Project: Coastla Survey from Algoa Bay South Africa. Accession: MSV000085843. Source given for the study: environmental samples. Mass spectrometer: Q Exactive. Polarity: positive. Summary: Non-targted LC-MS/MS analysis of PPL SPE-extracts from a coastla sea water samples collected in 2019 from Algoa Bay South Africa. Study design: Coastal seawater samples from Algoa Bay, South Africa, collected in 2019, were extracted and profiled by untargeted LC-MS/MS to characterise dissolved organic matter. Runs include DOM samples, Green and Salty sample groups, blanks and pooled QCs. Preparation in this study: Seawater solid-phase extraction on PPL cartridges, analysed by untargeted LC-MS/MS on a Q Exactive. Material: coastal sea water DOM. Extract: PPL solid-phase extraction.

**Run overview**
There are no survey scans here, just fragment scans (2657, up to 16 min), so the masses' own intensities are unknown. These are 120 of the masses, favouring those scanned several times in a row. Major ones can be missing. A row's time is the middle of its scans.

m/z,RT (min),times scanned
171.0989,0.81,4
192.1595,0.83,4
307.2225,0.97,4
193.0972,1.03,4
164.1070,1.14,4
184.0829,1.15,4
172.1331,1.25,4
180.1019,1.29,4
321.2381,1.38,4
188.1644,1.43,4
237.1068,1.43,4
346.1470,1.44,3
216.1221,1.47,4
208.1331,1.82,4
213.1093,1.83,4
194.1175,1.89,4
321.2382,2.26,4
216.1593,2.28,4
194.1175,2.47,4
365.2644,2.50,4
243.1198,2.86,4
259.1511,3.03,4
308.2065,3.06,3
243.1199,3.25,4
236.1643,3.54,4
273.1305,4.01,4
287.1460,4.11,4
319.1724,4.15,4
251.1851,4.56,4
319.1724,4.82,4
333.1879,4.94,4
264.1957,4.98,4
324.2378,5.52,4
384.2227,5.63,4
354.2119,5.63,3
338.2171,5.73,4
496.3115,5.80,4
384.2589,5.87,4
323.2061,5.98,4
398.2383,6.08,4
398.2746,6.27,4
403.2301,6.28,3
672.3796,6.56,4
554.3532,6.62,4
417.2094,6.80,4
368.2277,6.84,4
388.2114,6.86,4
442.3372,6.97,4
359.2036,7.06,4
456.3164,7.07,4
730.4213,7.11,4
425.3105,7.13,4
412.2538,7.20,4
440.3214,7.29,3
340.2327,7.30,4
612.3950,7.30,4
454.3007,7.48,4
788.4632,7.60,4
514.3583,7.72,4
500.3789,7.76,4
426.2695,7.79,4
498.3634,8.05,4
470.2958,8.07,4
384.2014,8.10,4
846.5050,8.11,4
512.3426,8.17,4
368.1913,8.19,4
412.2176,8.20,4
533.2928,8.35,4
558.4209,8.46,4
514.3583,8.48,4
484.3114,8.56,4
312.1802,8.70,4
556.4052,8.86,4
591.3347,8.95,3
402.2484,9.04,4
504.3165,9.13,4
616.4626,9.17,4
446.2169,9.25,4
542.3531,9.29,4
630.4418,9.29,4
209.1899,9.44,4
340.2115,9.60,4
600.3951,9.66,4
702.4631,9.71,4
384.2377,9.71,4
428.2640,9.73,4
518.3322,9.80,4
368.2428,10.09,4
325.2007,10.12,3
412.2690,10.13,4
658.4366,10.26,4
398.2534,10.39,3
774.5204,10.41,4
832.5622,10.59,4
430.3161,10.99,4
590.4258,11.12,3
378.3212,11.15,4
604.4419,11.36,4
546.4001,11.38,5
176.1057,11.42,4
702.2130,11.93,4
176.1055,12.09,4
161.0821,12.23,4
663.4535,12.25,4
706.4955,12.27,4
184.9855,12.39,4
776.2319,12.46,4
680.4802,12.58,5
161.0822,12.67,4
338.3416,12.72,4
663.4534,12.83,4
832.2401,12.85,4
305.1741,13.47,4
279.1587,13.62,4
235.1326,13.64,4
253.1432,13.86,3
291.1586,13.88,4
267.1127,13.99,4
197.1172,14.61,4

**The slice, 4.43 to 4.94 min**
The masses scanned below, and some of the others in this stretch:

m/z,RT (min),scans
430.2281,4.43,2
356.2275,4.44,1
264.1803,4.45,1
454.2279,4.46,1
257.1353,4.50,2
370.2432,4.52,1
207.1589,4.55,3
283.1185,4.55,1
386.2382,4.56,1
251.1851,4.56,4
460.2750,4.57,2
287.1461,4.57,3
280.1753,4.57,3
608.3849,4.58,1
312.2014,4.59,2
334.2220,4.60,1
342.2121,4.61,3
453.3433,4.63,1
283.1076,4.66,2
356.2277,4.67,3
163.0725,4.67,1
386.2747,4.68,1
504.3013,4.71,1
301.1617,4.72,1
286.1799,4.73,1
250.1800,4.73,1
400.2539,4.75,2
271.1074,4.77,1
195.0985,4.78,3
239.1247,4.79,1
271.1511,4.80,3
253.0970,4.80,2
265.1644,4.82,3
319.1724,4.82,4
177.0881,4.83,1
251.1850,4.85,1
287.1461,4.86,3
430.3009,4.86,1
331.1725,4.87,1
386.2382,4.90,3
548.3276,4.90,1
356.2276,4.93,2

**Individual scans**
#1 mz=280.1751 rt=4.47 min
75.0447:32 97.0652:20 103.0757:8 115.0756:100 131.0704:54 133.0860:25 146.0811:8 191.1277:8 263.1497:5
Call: Ion C12H26NO6+, likely [M+NH4]+ of C12H22O6; structure open.
Peak assignments: 75.0447 = C3H7O2+; 97.0652 = C6H9O+; 103.0757 = C5H11O2+; 115.0756 = C6H11O2+; 131.0704 = C6H11O3+; 133.0860 = C6H13O3+; 191.1277 = C9H19O4+ loss of C3H7NO2; 263.1497 = C12H23O6+ loss of NH3

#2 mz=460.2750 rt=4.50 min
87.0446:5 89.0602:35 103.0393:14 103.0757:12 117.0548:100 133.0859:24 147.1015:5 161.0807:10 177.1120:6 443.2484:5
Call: Likely COC(=O)COCCOCCOCCOCCOCCOCCOCCOCCO (C19H38O11, [M+NH4]+).
Peak assignments: 87.0446 = C4H7O2+; 89.0602 = C4H9O2+; 103.0393 = C4H7O3+; 103.0757 = C5H11O2+; 117.0548 = C5H9O3+; 133.0859 = C6H13O3+; 147.1015 = C7H15O3+; 161.0807 = C7H13O4+; 177.1120 = C8H17O4+; 443.2484 = C19H39O11+ loss of NH3
Chance of each structure for C19H38O11 [M+NH4]+: COC(=O)COCCOCCOCCOCCOCCOCCOCCOCCO (74%); O=C(O)CCOCCOCCOCCOCCOCCOCCOCCOCCO (5%); none of these (21%)

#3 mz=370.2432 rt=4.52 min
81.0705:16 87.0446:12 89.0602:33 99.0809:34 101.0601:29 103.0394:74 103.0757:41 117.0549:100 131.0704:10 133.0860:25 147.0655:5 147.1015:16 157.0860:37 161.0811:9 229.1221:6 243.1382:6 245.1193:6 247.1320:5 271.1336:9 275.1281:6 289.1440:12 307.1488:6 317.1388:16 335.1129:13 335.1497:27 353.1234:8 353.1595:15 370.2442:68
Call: Ion C16H36NO8+, likely [M+NH4]+ of C16H32O8; structure open.
Peak assignments: 81.0705 = C6H9+; 87.0446 = C4H7O2+; 89.0602 = C4H9O2+; 99.0809 = C6H11O+; 101.0601 = C5H9O2+; 103.0394 = C4H7O3+; 103.0757 = C5H11O2+; 117.0549 = C5H9O3+; 131.0704 = C6H11O3+; 133.0860 = C6H13O3+; 147.0655 = C6H11O4+; 147.1015 = C7H15O3+; 157.0860 = C8H13O3+; 161.0811 = C7H13O4+; 370.2442 = C16H36NO8+ precursor

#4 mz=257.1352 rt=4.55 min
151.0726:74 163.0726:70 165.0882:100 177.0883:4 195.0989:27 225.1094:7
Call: Tentative composition C9H17N6O3+.
Peak assignments: 163.0726 = C6H7N6+; 165.0882 = C6H9N6+ loss of C3H8O3; 177.0883 = C7H9N6+; 195.0989 = C7H11N6O+ loss of C2H6O2; 225.1094 = C8H13N6O2+ loss of CH4O
Chance of each structure for C9H16N6O3 [M+H]+: COCNc1nc(NCC=O)nc(NCOC)n1 (11%); N-[4,6-bis(methoxymethylamino)-1,3,5-triazin-2-yl]acetamide, COCNc1nc(NCOC)nc(NC(C)=O)n1 (5%); none of these (84%)

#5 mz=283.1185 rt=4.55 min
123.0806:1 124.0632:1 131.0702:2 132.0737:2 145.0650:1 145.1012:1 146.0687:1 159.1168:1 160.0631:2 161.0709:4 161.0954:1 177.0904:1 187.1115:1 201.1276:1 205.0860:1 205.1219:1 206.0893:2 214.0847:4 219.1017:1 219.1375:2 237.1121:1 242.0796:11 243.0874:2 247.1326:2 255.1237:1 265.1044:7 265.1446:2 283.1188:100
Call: Likely calcium adduct ion: CaC11H24O4Na+.

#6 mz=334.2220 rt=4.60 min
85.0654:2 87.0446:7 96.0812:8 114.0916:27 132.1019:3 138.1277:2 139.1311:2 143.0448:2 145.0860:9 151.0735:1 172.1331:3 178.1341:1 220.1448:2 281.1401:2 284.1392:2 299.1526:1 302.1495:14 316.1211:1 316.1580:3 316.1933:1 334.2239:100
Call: Tentative composition C16H32NO6+.
Peak assignments: 85.0654 = C5H9O+; 87.0446 = C4H7O2+; 96.0812 = C6H10N+; 114.0916 = C6H12NO+; 132.1019 = C6H14NO2+; 138.1277 = C9H16N+; 145.0860 = C7H13O3+; 172.1331 = C9H18NO2+; 334.2239 = C16H32NO6+ precursor

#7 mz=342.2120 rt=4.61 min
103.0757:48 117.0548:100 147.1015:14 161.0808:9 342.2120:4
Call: [M+NH4]+ of C14H28O8; best candidate, uncertain: COCCOCCOCCOCCOCCOCC(=O)OC. Class: Carboxylic acids and derivatives.
Peak assignments: 103.0757 = C5H11O2+; 117.0548 = C5H9O3+; 147.1015 = C7H15O3+; 161.0808 = C7H13O4+; 342.2120 = C14H32NO8+ precursor
Chance of each structure for C14H28O8 [M+NH4]+: COCCOCCOCCOCCOCCOCC(=O)OC (62%); none of these (38%)

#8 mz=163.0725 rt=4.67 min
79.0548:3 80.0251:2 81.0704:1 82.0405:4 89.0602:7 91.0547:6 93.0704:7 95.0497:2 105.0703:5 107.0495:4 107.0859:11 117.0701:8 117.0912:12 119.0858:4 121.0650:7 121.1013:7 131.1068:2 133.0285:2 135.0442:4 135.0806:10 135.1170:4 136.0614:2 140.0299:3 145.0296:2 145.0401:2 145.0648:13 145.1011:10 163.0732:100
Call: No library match. No confident formula. Losses from the precursor: HCN to 136.0614. Small ions: 136.0614 C5H6N5+, 121.0650 C8H9O+, 107.0859 C8H11+, 107.0495 C7H7O+, 93.0704 C7H9+, 91.0547 C7H7+, 89.0602 C4H9O2+.

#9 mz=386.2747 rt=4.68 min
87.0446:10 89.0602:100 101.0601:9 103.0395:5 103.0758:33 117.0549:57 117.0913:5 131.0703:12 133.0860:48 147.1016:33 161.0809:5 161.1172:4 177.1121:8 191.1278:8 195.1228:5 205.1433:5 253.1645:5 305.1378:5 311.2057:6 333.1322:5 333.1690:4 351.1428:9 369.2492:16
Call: Ion C17H40NO8+, likely [M+NH4]+ of C17H36O8; structure open. Class: Organooxygen compounds.
Peak assignments: 87.0446 = C4H7O2+; 89.0602 = C4H9O2+; 101.0601 = C5H9O2+; 103.0395 = C4H7O3+; 103.0758 = C5H11O2+; 117.0549 = C5H9O3+; 117.0913 = C6H13O2+; 131.0703 = C6H11O3+; 133.0860 = C6H13O3+; 147.1016 = C7H15O3+; 161.0809 = C7H13O4+; 161.1172 = C8H17O3+; 177.1121 = C8H17O4+; 191.1278 = C9H19O4+; 195.1228 = C8H19O5+; 205.1433 = C10H21O4+; 253.1645 = C11H25O6+; 311.2057 = C14H31O7+ loss of C3H9NO; 369.2492 = C17H37O8+ loss of NH3

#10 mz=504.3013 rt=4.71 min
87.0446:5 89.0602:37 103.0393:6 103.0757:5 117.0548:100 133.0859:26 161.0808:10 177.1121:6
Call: Likely COC(=O)COCCOCCOCCOCCOCCOCCOCCOCCOCCO (C21H42O12, [M+NH4]+).
Peak assignments: 87.0446 = C4H7O2+; 89.0602 = C4H9O2+; 103.0393 = C4H7O3+; 103.0757 = C5H11O2+; 117.0548 = C5H9O3+; 133.0859 = C6H13O3+; 161.0808 = C7H13O4+; 177.1121 = C8H17O4+
Chance of each structure for C21H42O12 [M+NH4]+: COC(=O)COCCOCCOCCOCCOCCOCCOCCOCCOCCO (78%); none of these (22%)

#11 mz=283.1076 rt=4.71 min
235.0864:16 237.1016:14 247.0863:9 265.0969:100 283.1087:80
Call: Ion C16H15N2O3+, likely [M+H]+ of C16H14N2O3; structure open.
Peak assignments: 235.0864 = C15H11N2O+ loss of CH4O2; 237.1016 = C15H13N2O+ loss of CH2O2; 247.0863 = C16H11N2O+ loss of 2 H2O; 265.0969 = C16H13N2O2+ loss of H2O; 283.1087 = C16H15N2O3+ precursor

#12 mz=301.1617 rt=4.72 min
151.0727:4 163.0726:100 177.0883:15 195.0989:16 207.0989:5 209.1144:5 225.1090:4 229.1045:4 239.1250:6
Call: Ion C11H21N6O4+, likely [M+H]+ of C11H20N6O4; structure open.
Peak assignments: 163.0726 = C6H7N6+; 195.0989 = C7H11N6O+; 207.0989 = C8H11N6O+; 209.1144 = C8H13N6O+ loss of C3H8O3; 225.1090 = C8H13N6O2+ loss of C3H8O2; 229.1045 = C7H13N6O3+ loss of C4H8O; 239.1250 = C9H15N6O2+ loss of C2H6O2
Chance of each structure: COCNc1nc(N(CO)COC)nc(N(CO)COC)n1 as [M+H-H2O]+ (18%); COCNc1nc(NC(C)=O)nc(N(COC)COC)n1 as [M+H]+ (7%); COCN(CO)c1nc(NCO)nc(N(COC)COC)n1 as [M+H-H2O]+ (6%); COCNc1nc(N(C)COC)nc(N(C=O)COC)n1 as [M+H]+ (4%); none of these (65%)

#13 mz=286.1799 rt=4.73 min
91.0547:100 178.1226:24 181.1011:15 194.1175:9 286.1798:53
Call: Ion C18H24NO2+, likely [M+H]+ of C18H23NO2; structure open.
Peak assignments: 91.0547 = C7H7+; 178.1226 = C11H16NO+; 181.1011 = C14H13+; 194.1175 = C11H16NO2+ loss of C7H8; 286.1798 = C18H24NO2+ precursor
Chance of each structure for C18H23NO2 [M+H]+: 2-[benzyl(2-phenylmethoxyethyl)amino]ethanol, OCCN(CCOCc1ccccc1)Cc1ccccc1 (18%); none of these (82%)

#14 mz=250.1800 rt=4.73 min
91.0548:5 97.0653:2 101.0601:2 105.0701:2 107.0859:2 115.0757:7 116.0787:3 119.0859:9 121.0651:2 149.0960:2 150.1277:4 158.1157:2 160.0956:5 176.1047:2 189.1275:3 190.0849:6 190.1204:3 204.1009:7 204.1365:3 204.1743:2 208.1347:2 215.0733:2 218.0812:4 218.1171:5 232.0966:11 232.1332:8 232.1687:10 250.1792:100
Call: Ion C15H24NO2+, likely [M+H]+ of C15H23NO2; structure open.

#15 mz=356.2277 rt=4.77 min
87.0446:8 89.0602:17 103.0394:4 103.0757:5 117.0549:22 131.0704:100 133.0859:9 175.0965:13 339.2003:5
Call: Ion C15H34NO8+, likely [M+NH4]+ of C15H30O8; structure open.
Peak assignments: 87.0446 = C4H7O2+; 89.0602 = C4H9O2+; 103.0394 = C4H7O3+; 103.0757 = C5H11O2+; 117.0549 = C5H9O3+; 131.0704 = C6H11O3+; 133.0859 = C6H13O3+; 175.0965 = C8H15O4+
Chance of each structure for C15H30O8 [M+NH4]+: COCCOCCOCCOCCOCCOCCC(=O)OC (11%); CCOC(=O)COCCOCCOCCOCCOCCOC (3%); none of these (86%)

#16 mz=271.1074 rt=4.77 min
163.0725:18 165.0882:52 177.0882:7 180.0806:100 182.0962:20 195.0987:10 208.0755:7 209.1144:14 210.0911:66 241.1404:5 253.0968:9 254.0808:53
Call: C15H14N2O3, [M+H]+: 10,11-Dihydro-10,11-dihydroxycarbamazepine or an isomer (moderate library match). NC(=O)N1c2ccccc2C(O)C(O)c2ccccc21.
Peak assignments: 180.0806 = C13H10N+ loss of C2H5NO3; 182.0962 = C13H12N+ loss of C2H3NO3; 208.0755 = C14H10NO+ loss of CH5NO2; 210.0911 = C14H12NO+ loss of CH3NO2; 253.0968 = C15H13N2O2+ loss of H2O; 254.0808 = C15H12NO3+ loss of NH3

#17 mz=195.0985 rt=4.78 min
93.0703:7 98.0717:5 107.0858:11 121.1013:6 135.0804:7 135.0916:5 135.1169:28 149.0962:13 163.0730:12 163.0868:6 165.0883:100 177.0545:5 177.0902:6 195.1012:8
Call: Composition C7H11N6O+; not identified further. May be an in-source fragment.
Peak assignments: 98.0717 = C4H8N3+ loss of C3H3N3O; 163.0730 = C6H7N6+ loss of CH4O; 165.0883 = C6H9N6+ loss of CH2O; 195.1012 = C7H11N6O+ precursor

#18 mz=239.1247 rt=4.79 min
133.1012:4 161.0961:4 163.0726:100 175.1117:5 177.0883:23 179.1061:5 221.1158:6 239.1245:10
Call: Tentative composition C11H20NaO4+. The call may need more than this one scan.
Peak assignments: 133.1012 = C10H13+; 161.0961 = C11H13O+; 163.0726 = C8H12NaO2+ loss of C3H8O2; 177.0883 = C9H14NaO2+ loss of C2H6O2; 179.1061 = C11H15O2+; 221.1158 = C11H18NaO3+ loss of H2O; 239.1245 = C11H20NaO4+ precursor

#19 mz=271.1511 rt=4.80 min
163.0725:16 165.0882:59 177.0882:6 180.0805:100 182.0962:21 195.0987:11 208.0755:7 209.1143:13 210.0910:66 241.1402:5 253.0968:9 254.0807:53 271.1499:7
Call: Tentative composition C10H19N6O3+. Another ion of the same compound would help confirm this. Much of the strong signal is not assigned to this ion.

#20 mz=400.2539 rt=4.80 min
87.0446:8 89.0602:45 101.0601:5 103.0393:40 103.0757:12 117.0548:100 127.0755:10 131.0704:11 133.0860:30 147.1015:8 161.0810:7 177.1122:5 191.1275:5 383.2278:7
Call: Ion C17H38NO9+, likely [M+NH4]+ of C17H34O9; structure open. Class: Carboxylic acids and derivatives.
Peak assignments: 87.0446 = C4H7O2+; 89.0602 = C4H9O2+; 101.0601 = C5H9O2+; 103.0393 = C4H7O3+; 103.0757 = C5H11O2+; 117.0548 = C5H9O3+; 127.0755 = C7H11O2+; 131.0704 = C6H11O3+; 133.0860 = C6H13O3+; 147.1015 = C7H15O3+; 161.0810 = C7H13O4+; 177.1122 = C8H17O4+; 191.1275 = C9H19O4+; 383.2278 = C17H35O9+ loss of NH3
Chance of each structure for C17H34O9 [M+NH4]+: CCOCCOCCOCCOCCOCCOCCOCC(=O)OC (39%); CCOC(=O)CCOCCOCCOCCOCCOCCOCCO (14%); none of these (47%)

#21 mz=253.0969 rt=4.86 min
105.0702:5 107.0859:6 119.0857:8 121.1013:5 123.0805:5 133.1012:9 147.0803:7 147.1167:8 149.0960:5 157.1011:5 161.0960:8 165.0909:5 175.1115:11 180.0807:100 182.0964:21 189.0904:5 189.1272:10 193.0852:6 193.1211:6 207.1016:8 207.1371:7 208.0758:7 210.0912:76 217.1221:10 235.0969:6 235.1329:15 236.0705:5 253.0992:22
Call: Comes out with scan 16, and together they fit one molecule, C15H14N2O3, as [M+H]+ there and [M+H-H2O]+ here. So this ion is probably C15H13N2O2+.
Peak assignments: 105.0702 = C8H9+; 157.1011 = C12H13+ loss of C3N2O2; 180.0807 = C13H10N+ loss of C2H3NO2; 182.0964 = C13H12N+ loss of C2HNO2; 208.0758 = C14H10NO+ loss of CH3NO; 210.0912 = C14H12NO+ loss of HNCO; 236.0705 = C15H10NO2+ loss of NH3; 253.0992 = C15H13N2O2+ precursor
Chance of each structure for C15H12N2O2 [M+H]+: Oxcarbazepine, NC(=O)N1c2ccccc2CC(=O)c2ccccc21 (21%); Carbamazepine-10,11-epoxide, NC(=O)N1c2ccccc2C2OC2c2ccccc21 (7%); NC(=O)N1C2=CC3OC3C=C2C=Cc2ccccc21 (5%); none of these (67%)

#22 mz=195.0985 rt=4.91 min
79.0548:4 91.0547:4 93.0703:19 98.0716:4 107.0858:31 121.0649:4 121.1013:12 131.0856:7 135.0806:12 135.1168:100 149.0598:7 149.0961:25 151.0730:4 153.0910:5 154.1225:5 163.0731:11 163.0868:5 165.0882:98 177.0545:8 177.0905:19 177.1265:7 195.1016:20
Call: Ion C11H15O3+, likely [M+H]+ of C11H14O3; structure open.
Peak assignments: 79.0548 = C6H7+; 91.0547 = C7H7+; 93.0703 = C7H9+; 107.0858 = C8H11+ loss of C3H4O3; 121.0649 = C8H9O+ loss of C3H6O2; 121.1013 = C9H13+ loss of C2H2O3; 131.0856 = C10H11+ loss of CH2O2 + H2O; 135.0806 = C9H11O+ loss of C2H4O2; 149.0598 = C9H9O2+ loss of C2H6O; 149.0961 = C10H13O+ loss of CH2O2; 153.0910 = C9H13O2+ loss of C2H2O; 177.0905 = C11H13O2+ loss of H2O; 195.1016 = C11H15O3+ precursor

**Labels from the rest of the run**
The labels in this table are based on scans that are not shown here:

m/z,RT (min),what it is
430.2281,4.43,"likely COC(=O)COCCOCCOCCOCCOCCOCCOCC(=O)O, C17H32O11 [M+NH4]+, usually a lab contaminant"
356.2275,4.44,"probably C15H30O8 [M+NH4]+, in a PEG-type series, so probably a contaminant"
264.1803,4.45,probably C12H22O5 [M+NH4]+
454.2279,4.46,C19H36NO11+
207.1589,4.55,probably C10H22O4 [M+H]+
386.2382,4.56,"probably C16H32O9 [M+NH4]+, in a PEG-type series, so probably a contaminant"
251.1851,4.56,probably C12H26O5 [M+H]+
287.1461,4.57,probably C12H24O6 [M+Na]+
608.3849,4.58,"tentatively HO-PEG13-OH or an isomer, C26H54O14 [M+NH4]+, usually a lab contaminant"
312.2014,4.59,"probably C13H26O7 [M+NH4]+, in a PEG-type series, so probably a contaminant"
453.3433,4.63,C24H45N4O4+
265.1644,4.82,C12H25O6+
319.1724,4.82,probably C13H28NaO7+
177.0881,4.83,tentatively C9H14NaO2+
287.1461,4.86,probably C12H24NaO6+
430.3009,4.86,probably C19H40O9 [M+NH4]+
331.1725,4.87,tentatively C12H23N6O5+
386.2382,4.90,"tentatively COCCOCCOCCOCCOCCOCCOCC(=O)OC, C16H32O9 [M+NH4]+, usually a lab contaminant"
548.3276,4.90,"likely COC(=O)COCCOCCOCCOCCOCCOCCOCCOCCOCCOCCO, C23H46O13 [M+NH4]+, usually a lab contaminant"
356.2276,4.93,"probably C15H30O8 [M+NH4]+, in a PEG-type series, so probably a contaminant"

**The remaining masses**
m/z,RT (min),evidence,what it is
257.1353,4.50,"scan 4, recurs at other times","tentatively C9H17N6O3+ (perhaps background, or a peak's tail)"
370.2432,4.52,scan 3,probably C16H32O8 [M+NH4]+
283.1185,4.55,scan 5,probably a calcium adduct ion
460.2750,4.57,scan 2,"likely COC(=O)COCCOCCOCCOCCOCCOCCOCCOCCO, C19H38O11 [M+NH4]+, usually a lab contaminant"
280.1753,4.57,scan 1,probably C12H22O6 [M+NH4]+
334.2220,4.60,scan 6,tentatively C16H32NO6+
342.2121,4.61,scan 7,"tentatively COCCOCCOCCOCCOCCOCC(=O)OC, C14H28O8 [M+NH4]+, usually a lab contaminant"
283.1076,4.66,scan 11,probably C16H14N2O3 [M+H]+
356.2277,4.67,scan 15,"probably C15H30O8 [M+NH4]+, in a PEG-type series, so probably a contaminant"
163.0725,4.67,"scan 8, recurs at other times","unknown (perhaps background, or a peak's tail)"
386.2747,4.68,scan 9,probably C17H36O8 [M+NH4]+
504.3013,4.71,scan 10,"likely COC(=O)COCCOCCOCCOCCOCCOCCOCCOCCOCCO, C21H42O12 [M+NH4]+, usually a lab contaminant"
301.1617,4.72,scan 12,probably C11H20N6O4 [M+H]+
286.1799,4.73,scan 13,probably C18H23NO2 [M+H]+
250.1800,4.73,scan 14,probably C15H23NO2 [M+H]+
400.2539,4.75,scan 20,"probably C17H34O9 [M+NH4]+, in a PEG-type series, so probably a contaminant"
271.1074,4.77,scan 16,"tentatively 10,11-Dihydro-10,11-dihydroxycarbamazepine or an isomer, C15H14N2O3 [M+H]+"
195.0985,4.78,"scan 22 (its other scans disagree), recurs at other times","probably C11H14O3 [M+H]+ (perhaps background, or a peak's tail)"
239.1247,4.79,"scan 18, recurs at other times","tentatively C11H20NaO4+ (perhaps background, or a peak's tail)"
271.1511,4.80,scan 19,tentatively C10H19N6O3+ (the spectrum may be mixed)
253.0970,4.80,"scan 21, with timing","probably [M+H-H2O]+ of the molecule that gives 271.1074 (tentatively 10,11-Dihydro-10,11-dihydroxycarbamazepine or an isomer)"
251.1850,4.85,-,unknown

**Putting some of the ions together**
- At 4.77 min, 2 masses probably come from one molecule, tentatively 10,11-Dihydro-10,11-dihydroxycarbamazepine or an isomer (C15H14N2O3): 271.1074 [M+H]+ and 253.0970 [M+H-H2O]+.